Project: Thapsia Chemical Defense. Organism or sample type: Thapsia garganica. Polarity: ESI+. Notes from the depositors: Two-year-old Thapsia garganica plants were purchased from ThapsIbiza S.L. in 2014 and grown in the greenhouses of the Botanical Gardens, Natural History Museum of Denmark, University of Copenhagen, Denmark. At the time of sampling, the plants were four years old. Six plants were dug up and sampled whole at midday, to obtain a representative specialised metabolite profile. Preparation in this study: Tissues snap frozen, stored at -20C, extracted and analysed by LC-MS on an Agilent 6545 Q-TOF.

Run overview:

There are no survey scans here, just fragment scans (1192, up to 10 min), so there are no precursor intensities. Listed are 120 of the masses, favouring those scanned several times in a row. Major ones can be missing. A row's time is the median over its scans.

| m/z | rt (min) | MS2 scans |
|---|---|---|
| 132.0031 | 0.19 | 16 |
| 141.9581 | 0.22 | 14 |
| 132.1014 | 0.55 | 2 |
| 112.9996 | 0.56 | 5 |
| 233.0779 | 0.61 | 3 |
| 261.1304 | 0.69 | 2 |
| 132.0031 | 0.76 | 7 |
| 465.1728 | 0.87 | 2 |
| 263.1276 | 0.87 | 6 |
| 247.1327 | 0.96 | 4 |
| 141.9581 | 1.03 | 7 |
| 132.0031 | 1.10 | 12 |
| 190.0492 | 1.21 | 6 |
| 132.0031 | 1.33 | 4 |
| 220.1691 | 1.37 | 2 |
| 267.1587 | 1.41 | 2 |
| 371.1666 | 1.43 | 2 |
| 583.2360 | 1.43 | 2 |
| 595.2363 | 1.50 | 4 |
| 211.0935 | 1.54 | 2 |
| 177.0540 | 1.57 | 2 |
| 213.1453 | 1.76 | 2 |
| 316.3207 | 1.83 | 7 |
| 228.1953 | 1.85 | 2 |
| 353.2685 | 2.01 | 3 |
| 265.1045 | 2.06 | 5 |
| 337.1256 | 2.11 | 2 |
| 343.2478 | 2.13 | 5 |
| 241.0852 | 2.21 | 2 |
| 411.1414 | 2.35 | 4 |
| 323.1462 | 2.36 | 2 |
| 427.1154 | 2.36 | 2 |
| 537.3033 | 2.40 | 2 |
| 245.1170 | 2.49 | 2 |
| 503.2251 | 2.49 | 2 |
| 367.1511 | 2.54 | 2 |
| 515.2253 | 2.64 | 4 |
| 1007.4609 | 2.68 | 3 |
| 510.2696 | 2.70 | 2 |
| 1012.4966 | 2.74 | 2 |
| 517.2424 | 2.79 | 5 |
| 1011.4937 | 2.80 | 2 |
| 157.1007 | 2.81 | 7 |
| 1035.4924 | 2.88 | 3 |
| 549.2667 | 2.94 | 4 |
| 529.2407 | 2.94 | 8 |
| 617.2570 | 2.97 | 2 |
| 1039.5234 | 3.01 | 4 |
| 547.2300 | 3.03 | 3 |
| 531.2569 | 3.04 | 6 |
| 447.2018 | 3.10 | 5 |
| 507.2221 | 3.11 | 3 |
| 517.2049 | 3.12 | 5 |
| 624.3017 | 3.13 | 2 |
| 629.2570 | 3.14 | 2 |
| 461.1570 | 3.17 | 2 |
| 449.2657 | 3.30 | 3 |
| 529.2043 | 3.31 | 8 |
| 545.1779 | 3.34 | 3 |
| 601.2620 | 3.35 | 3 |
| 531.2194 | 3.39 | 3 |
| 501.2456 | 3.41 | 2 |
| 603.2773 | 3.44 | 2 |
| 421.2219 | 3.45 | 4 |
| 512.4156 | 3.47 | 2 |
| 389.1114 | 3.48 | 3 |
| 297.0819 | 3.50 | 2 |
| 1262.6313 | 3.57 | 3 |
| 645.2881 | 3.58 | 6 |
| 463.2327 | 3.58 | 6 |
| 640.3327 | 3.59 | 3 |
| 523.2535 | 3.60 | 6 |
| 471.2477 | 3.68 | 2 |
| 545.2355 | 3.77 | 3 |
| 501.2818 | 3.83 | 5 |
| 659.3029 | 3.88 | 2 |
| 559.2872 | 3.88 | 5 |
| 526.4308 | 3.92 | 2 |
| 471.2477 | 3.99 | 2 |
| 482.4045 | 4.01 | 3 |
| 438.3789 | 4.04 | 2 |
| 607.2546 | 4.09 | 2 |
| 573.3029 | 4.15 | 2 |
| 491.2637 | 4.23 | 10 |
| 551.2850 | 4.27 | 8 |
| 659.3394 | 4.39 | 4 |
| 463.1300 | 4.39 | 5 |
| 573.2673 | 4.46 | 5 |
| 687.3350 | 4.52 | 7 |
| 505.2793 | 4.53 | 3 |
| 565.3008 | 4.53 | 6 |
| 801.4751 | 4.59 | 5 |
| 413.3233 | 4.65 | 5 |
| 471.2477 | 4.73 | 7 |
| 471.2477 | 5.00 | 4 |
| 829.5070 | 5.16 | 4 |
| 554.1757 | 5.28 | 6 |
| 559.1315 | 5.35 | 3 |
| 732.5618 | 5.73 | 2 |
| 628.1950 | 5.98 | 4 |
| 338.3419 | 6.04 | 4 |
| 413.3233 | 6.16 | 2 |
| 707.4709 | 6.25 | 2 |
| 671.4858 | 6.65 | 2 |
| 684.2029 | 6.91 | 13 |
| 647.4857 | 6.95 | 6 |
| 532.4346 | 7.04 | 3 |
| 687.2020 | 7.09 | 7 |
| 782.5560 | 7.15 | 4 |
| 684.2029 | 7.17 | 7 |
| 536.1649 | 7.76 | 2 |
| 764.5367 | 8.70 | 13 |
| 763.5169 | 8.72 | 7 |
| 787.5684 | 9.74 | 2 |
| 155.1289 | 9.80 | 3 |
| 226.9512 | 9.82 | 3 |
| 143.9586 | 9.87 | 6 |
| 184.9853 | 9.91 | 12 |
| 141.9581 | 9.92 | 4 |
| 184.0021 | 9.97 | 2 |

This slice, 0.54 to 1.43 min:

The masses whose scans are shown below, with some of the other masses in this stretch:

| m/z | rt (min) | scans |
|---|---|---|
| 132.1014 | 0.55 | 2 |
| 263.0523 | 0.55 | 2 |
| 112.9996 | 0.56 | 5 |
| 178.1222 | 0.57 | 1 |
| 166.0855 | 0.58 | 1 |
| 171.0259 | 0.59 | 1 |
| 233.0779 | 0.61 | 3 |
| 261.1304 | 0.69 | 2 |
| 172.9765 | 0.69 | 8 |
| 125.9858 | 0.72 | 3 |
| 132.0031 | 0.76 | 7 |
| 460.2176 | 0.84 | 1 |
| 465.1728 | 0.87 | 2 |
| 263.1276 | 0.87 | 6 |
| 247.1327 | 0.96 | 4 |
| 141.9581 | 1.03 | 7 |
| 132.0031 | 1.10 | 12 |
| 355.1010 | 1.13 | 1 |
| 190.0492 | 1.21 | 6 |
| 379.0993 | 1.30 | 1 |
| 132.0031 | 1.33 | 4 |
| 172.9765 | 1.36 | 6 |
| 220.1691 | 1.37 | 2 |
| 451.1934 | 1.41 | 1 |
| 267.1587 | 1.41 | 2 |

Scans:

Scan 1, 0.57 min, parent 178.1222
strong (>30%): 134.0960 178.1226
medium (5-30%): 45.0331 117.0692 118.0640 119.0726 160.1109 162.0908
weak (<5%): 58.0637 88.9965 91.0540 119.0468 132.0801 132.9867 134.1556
Ion C11H16NO+, likely [M+H]+ of C11H15NO; structure open. Confidence 0.91.
Fragment ions: 45.0331: C2H5O+ (loss of C9H11N); 91.0540: C7H7+ (loss of C4H9NO); 117.0692: C9H9+ (loss of C2H7NO); 118.0640: C8H8N+ (loss of C3H8O); 119.0726: C8H9N+•; 132.0801: C9H10N+ (loss of C2H6O); 134.0960: C9H12N+ (loss of C2H4O); 160.1109: C11H14N+ (loss of H2O); 162.0908: C10H12NO+ (loss of CH4); 178.1226: C11H16NO+ precursor

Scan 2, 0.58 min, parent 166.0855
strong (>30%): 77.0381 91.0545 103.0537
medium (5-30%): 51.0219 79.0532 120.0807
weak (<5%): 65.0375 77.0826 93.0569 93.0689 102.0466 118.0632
Ion C9H12NO2+, likely [M+H]+ of C9H11NO2; structure open. Confidence 0.89.
Possible structures for C9H11NO2 [M+H]+ (probability): 30% Phenylalanine, NC(Cc1ccccc1)C(=O)O; 70% something else
Fragment ions: 51.0219: C4H3+ (loss of C5H9NO2); 77.0381: C6H5+ (loss of C3H7NO2); 79.0532: C6H7+ (loss of C3H5NO2); 91.0545: C7H7+ (loss of C2H5NO2); 103.0537: C8H7+ (loss of CH5NO2); 120.0807: C8H10N+ (loss of CH2O2)

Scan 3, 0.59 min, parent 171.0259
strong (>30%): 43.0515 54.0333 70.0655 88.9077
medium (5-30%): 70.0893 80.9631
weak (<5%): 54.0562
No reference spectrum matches. No formula scored well.

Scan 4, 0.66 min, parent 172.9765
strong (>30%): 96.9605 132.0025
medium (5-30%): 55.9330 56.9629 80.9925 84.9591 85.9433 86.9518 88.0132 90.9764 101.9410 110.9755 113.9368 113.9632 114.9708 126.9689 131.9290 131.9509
Likely iron adduct ion: FeC4H7NO3+. Confidence 0.95.

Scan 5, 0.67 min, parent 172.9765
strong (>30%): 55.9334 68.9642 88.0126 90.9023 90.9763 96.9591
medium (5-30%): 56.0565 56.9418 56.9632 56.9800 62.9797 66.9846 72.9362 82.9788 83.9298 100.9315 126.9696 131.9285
Reads as inorganic or metal-containing ion. Confidence 0.80.

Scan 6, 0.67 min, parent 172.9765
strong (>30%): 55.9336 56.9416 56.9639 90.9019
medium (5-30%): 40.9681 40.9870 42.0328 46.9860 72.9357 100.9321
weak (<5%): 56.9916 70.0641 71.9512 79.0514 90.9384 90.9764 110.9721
Reads as inorganic or metal-containing ion. Confidence 0.80.

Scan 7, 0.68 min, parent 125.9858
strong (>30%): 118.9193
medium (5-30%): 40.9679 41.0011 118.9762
Reads as inorganic or metal-containing ion. This scan alone may not settle the call. Confidence 0.77.

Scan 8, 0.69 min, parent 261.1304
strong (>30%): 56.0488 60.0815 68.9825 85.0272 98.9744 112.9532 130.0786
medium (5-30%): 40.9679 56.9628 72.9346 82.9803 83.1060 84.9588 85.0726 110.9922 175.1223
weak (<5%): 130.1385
Ion formula probably C10H22NaO6+. Another ion of the same compound would help confirm this. Much of the strong signal is not assigned to this ion.

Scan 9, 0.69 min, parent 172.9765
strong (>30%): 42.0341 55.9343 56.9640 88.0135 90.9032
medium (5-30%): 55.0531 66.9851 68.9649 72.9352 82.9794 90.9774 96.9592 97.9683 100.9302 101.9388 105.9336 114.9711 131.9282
Reads as inorganic or metal-containing ion. Confidence 0.80.

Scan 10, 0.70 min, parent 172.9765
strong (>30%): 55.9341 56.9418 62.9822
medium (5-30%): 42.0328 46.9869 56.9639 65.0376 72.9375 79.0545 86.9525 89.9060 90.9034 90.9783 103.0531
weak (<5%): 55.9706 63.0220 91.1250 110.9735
Reads as inorganic or metal-containing ion. Confidence 0.80.

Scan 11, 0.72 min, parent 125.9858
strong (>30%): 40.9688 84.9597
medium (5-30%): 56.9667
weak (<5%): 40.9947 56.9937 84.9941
Reads as inorganic or metal-containing ion. Confidence 0.80.

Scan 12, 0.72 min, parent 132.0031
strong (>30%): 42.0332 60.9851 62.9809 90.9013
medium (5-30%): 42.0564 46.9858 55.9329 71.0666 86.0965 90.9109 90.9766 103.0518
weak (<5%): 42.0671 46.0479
Reads as inorganic or metal-containing ion. Confidence 0.80.

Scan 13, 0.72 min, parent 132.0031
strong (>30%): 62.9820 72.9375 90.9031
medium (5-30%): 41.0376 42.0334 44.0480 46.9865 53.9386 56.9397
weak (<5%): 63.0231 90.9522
Reads as inorganic or metal-containing ion. Confidence 0.80.

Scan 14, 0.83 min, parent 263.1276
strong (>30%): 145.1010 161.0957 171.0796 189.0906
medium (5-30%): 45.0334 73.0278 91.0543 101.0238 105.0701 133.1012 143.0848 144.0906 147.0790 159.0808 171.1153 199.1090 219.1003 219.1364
The ion is C15H19O4+. Confidence 1.00.
Fragment ions: 45.0334: C2H5O+; 73.0278: C3H5O2+ (loss of C12H14O2); 91.0543: C7H7+ (loss of C8H12O4); 101.0238: C4H5O3+ (loss of C11H14O); 105.0701: C8H9+ (loss of C7H10O4); 133.1012: C10H13+ (loss of C5H6O4); 143.0848: C11H11+ (loss of C4H8O4); 145.1010: C11H13+ (loss of C4H6O4); 147.0790: C10H11O+ (loss of C5H8O3); 159.0808: C11H11O+ (loss of C4H8O3); 161.0957: C11H13O+ (loss of C4H6O3); 171.0796: C12H11O+ (loss of C3H8O3); 171.1153: C13H15+ (loss of C2H4O4); 189.0906: C12H13O2+ (loss of C3H6O2); 219.1003: C13H15O3+ (loss of C2H4O); 219.1364: C14H19O2+ (loss of CO2)

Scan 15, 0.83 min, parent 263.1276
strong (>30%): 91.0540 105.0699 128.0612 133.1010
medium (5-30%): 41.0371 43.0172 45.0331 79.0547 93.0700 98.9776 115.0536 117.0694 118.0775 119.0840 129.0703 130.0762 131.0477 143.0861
The ion is C15H19O4+. Confidence 1.00.
Fragment ions: 43.0172: C2H3O+; 45.0331: C2H5O+; 79.0547: C6H7+ (loss of C9H12O4); 91.0540: C7H7+ (loss of C8H12O4); 93.0700: C7H9+ (loss of C8H10O4); 105.0699: C8H9+ (loss of C7H10O4); 115.0536: C9H7+ (loss of C6H12O4); 117.0694: C9H9+ (loss of C6H10O4); 118.0775: C9H10+•; 119.0840: C9H11+ (loss of C6H8O4); 128.0612: C10H8+•; 129.0703: C10H9+ (loss of C5H10O4); 131.0477: C9H7O+ (loss of C6H12O3); 133.1010: C10H13+ (loss of C5H6O4); 143.0861: C11H11+ (loss of C4H8O4)

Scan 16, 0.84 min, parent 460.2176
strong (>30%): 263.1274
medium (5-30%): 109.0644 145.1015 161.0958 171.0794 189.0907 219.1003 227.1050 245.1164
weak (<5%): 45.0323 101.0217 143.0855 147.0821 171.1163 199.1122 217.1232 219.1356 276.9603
Ion C21H34NO10+, likely [M+NH4]+ of C21H30O10; structure open. Confidence 0.97.
Fragment ions: 109.0644: C7H9O+; 145.1015: C11H13+; 161.0958: C11H13O+; 171.0794: C12H11O+; 171.1163: C13H15+; 189.0907: C12H13O2+; 219.1003: C13H15O3+; 227.1050: C15H15O2+; 245.1164: C15H17O3+; 263.1274: C15H19O4+ (loss of C6H15NO6)

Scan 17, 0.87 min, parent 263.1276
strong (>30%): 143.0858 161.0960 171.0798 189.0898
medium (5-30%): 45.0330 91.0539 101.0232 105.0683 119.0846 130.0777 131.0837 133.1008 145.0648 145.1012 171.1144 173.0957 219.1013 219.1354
The ion is C15H19O4+. Confidence 1.00.
Fragment ions: 45.0330: C2H5O+; 91.0539: C7H7+ (loss of C8H12O4); 101.0232: C4H5O3+ (loss of C11H14O); 119.0846: C9H11+ (loss of C6H8O4); 133.1008: C10H13+ (loss of C5H6O4); 143.0858: C11H11+ (loss of C4H8O4); 145.0648: C10H9O+ (loss of C5H10O3); 145.1012: C11H13+ (loss of C4H6O4); 161.0960: C11H13O+ (loss of C4H6O3); 171.0798: C12H11O+ (loss of C3H8O3); 173.0957: C12H13O+ (loss of C3H6O3); 189.0898: C12H13O2+ (loss of C3H6O2); 219.1013: C13H15O3+ (loss of C2H4O)

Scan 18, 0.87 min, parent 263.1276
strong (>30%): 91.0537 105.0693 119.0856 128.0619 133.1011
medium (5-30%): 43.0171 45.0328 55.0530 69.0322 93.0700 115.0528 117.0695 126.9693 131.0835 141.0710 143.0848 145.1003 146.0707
The ion is C15H19O4+. Confidence 1.00.
Fragment ions: 43.0171: C2H3O+; 45.0328: C2H5O+; 55.0530: C4H7+; 69.0322: C4H5O+ (loss of C11H14O3); 91.0537: C7H7+ (loss of C8H12O4); 93.0700: C7H9+ (loss of C8H10O4); 105.0693: C8H9+ (loss of C7H10O4); 115.0528: C9H7+ (loss of C6H12O4); 117.0695: C9H9+ (loss of C6H10O4); 119.0856: C9H11+ (loss of C6H8O4); 128.0619: C10H8+•; 133.1011: C10H13+ (loss of C5H6O4); 143.0848: C11H11+ (loss of C4H8O4); 145.1003: C11H13+ (loss of C4H6O4)

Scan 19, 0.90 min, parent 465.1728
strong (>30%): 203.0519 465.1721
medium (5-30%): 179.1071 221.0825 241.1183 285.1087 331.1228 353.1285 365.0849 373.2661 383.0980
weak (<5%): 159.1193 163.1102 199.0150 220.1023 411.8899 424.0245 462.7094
Comes out with scan 16, and together they fit one molecule, C21H30O10, as [M+NH4]+ there and [M+Na]+ here. So this ion is probably C21H30NaO10+.
Fragment ions: 163.1102: C11H15O+; 179.1071: C11H15O2+; 203.0519: C6H12NaO6+; 241.1183: C14H18NaO2+; 285.1087: C15H18NaO4+ (loss of C6H12O6); 365.0849: C15H18NaO9+ (loss of C6H12O); 465.1721: C21H30NaO10+ precursor

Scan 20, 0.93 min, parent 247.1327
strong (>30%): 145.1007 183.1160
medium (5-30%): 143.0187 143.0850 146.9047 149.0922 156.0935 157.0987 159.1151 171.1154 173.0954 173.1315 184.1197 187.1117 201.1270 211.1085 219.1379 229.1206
The ion is C15H19O3+. Confidence 1.00.
Fragment ions: 143.0850: C11H11+ (loss of C4H8O3); 145.1007: C11H13+ (loss of C4H6O3); 156.0935: C12H12+•; 171.1154: C13H15+ (loss of C2H4O3); 173.0954: C12H13O+ (loss of C3H6O2); 173.1315: C13H17+ (loss of C2H2O3); 183.1160: C14H15+ (loss of CH2O2 + H2O); 187.1117: C13H15O+ (loss of C2H4O2); 201.1270: C14H17O+ (loss of CH2O2); 219.1379: C14H19O2+ (loss of CO); 229.1206: C15H17O2+ (loss of H2O)

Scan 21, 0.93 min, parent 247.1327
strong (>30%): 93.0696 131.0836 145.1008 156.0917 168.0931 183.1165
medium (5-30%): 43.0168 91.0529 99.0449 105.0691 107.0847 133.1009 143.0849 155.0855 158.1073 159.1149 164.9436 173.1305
The ion is C15H19O3+. Confidence 1.00.
Fragment ions: 43.0168: C2H3O+; 91.0529: C7H7+ (loss of C8H12O3); 93.0696: C7H9+ (loss of C8H10O3); 99.0449: C5H7O2+ (loss of C10H12O); 105.0691: C8H9+ (loss of C7H10O3); 107.0847: C8H11+ (loss of C7H8O3); 133.1009: C10H13+ (loss of C5H6O3); 143.0849: C11H11+ (loss of C4H8O3); 145.1008: C11H13+ (loss of C4H6O3); 155.0855: C12H11+ (loss of C3H8O3); 168.0931: C13H12+•; 183.1165: C14H15+ (loss of CH2O2 + H2O)

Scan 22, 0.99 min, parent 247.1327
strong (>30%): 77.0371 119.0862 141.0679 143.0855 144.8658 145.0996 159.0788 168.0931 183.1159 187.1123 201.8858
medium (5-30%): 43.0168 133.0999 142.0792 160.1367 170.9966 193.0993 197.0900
Ion C15H19O3+, likely [M+H]+ of C15H18O3; structure open. Confidence 1.00.
Possible structures for C15H18O3 [M+H]+ (probability): 17% 8-Epi-Xanthatine, C=C1C(=O)OC2CC(C)C(C=CC(C)=O)=CCC12; 8% Arglabin, C=C1C(=O)OC2C1CCC1(C)OC13CC=C(C)C23; 5% Ludartin, C=C1C(=O)OC2C1CCC(C)=C1CC3OC3(C)C12; 4% 9,10-Epoxyeremanthin, C=C1C(=O)OC2C1CC1OC1(C)C1CCC(=C)C21; 3% Aromaticin, C=C1C(=O)OC2CC(C)C3C=CC(=O)C3(C)CC12; 63% something else
Fragment ions: 43.0168: C2H3O+; 119.0862: C9H11+ (loss of C6H8O3); 133.0999: C10H13+ (loss of C5H6O3); 143.0855: C11H11+ (loss of C4H8O3); 145.0996: C11H13+ (loss of C4H6O3); 159.0788: C11H11O+ (loss of C4H8O2); 168.0931: C13H12+•; 183.1159: C14H15+ (loss of CH2O2 + H2O); 187.1123: C13H15O+ (loss of C2H4O2); 193.0993: C15H13+ (loss of 3 H2O)

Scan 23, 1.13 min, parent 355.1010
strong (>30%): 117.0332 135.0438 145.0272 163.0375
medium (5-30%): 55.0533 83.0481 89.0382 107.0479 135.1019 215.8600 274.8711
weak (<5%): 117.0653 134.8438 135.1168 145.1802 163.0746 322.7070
[M+H]+ of C16H18O9, probably Chlorogenic Acid, O=C(C=Cc1ccc(O)c(O)c1)OC1CC(O)(C(=O)O)CC(O)C1O. Confidence 0.84.
Possible structures for C16H18O9 [M+H]+ (probability): 84% Chlorogenic Acid, O=C(C=Cc1ccc(O)c(O)c1)OC1CC(O)(C(=O)O)CC(O)C1O; 4% Cryptochlorogenic acid, O=C(C=Cc1ccc(O)c(O)c1)OC1C(O)CC(O)(C(=O)O)CC1O; 12% something else
Fragment ions: 55.0533: C4H7+; 83.0481: C5H7O+; 89.0382: C7H5+; 107.0479: C7H7O+; 117.0332: C8H5O+; 135.0438: C8H7O2+ (*C=Cc1ccc(O)c(O)c1); 145.0272: C9H5O2+; 163.0375: C9H7O3+ caffeoyl acylium

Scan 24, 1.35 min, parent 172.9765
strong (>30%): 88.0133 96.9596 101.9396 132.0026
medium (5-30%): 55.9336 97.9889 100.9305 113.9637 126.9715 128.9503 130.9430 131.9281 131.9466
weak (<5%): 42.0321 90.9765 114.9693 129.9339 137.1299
Reads as inorganic or metal-containing ion. Confidence 0.80.

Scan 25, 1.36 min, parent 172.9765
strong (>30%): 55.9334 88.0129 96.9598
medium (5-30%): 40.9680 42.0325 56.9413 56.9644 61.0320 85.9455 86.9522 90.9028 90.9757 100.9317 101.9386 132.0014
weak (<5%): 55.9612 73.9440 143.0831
Reads as inorganic or metal-containing ion. Confidence 0.80.

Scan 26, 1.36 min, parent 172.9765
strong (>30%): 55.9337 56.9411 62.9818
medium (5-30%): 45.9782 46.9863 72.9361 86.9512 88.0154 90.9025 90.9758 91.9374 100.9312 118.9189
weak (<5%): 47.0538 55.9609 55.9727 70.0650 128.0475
Reads as inorganic or metal-containing ion. Confidence 0.80.

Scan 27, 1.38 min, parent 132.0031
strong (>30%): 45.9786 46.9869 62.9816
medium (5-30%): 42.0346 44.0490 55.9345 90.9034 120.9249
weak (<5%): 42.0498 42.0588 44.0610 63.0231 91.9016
Reads as inorganic or metal-containing ion. Confidence 0.80.

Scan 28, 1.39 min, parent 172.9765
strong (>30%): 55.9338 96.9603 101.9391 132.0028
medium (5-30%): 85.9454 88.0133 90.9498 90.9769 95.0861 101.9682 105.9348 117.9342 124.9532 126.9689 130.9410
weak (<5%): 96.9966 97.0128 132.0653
Reads as inorganic or metal-containing ion. Confidence 0.80.

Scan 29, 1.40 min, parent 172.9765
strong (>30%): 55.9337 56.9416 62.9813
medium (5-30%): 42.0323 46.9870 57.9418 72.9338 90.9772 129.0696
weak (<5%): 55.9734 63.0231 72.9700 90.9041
Reads as inorganic or metal-containing ion. Confidence 0.80.

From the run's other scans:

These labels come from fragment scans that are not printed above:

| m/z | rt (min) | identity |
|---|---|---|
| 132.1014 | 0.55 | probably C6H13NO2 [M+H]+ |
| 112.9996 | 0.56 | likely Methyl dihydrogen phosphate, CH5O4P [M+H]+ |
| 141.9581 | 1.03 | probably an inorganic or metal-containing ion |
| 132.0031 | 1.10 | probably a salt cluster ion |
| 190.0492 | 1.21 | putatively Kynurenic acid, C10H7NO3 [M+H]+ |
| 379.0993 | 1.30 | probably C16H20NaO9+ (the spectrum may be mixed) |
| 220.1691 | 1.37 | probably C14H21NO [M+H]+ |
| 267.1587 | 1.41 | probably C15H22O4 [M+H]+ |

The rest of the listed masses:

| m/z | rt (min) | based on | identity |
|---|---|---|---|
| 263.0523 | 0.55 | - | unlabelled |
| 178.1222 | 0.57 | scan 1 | probably C11H15NO [M+H]+ |
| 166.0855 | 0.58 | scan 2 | probably C9H11NO2 [M+H]+ |
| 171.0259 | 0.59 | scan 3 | unlabelled |
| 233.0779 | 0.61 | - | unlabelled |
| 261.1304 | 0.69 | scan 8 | tentatively C10H22NaO6+ (the spectrum may be mixed) |
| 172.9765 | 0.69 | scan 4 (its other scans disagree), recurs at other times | probably an iron adduct ion (perhaps background, or a peak's tail) |
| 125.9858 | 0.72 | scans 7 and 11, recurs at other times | probably an inorganic or metal-containing ion (perhaps background, or a peak's tail) |
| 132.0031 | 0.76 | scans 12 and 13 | probably an inorganic or metal-containing ion |
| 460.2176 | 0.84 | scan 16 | probably C21H30O10 [M+NH4]+ |
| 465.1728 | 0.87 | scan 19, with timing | probably [M+Na]+ of the molecule that gives 460.2176 (C21H30O10) |
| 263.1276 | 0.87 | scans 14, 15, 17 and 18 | C15H19O4+ |
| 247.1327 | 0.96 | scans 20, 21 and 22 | probably C15H18O3 [M+H]+ |
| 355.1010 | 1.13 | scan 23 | likely Chlorogenic Acid, C16H18O9 [M+H]+ |
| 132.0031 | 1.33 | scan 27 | probably an inorganic or metal-containing ion |
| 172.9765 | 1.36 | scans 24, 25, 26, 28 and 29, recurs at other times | probably an inorganic or metal-containing ion (perhaps background, or a peak's tail) |
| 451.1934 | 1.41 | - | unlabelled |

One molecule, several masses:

- At 0.84 min, 2 masses probably come from one molecule, C21H30O10: 460.2176 [M+NH4]+ and 465.1728 [M+Na]+.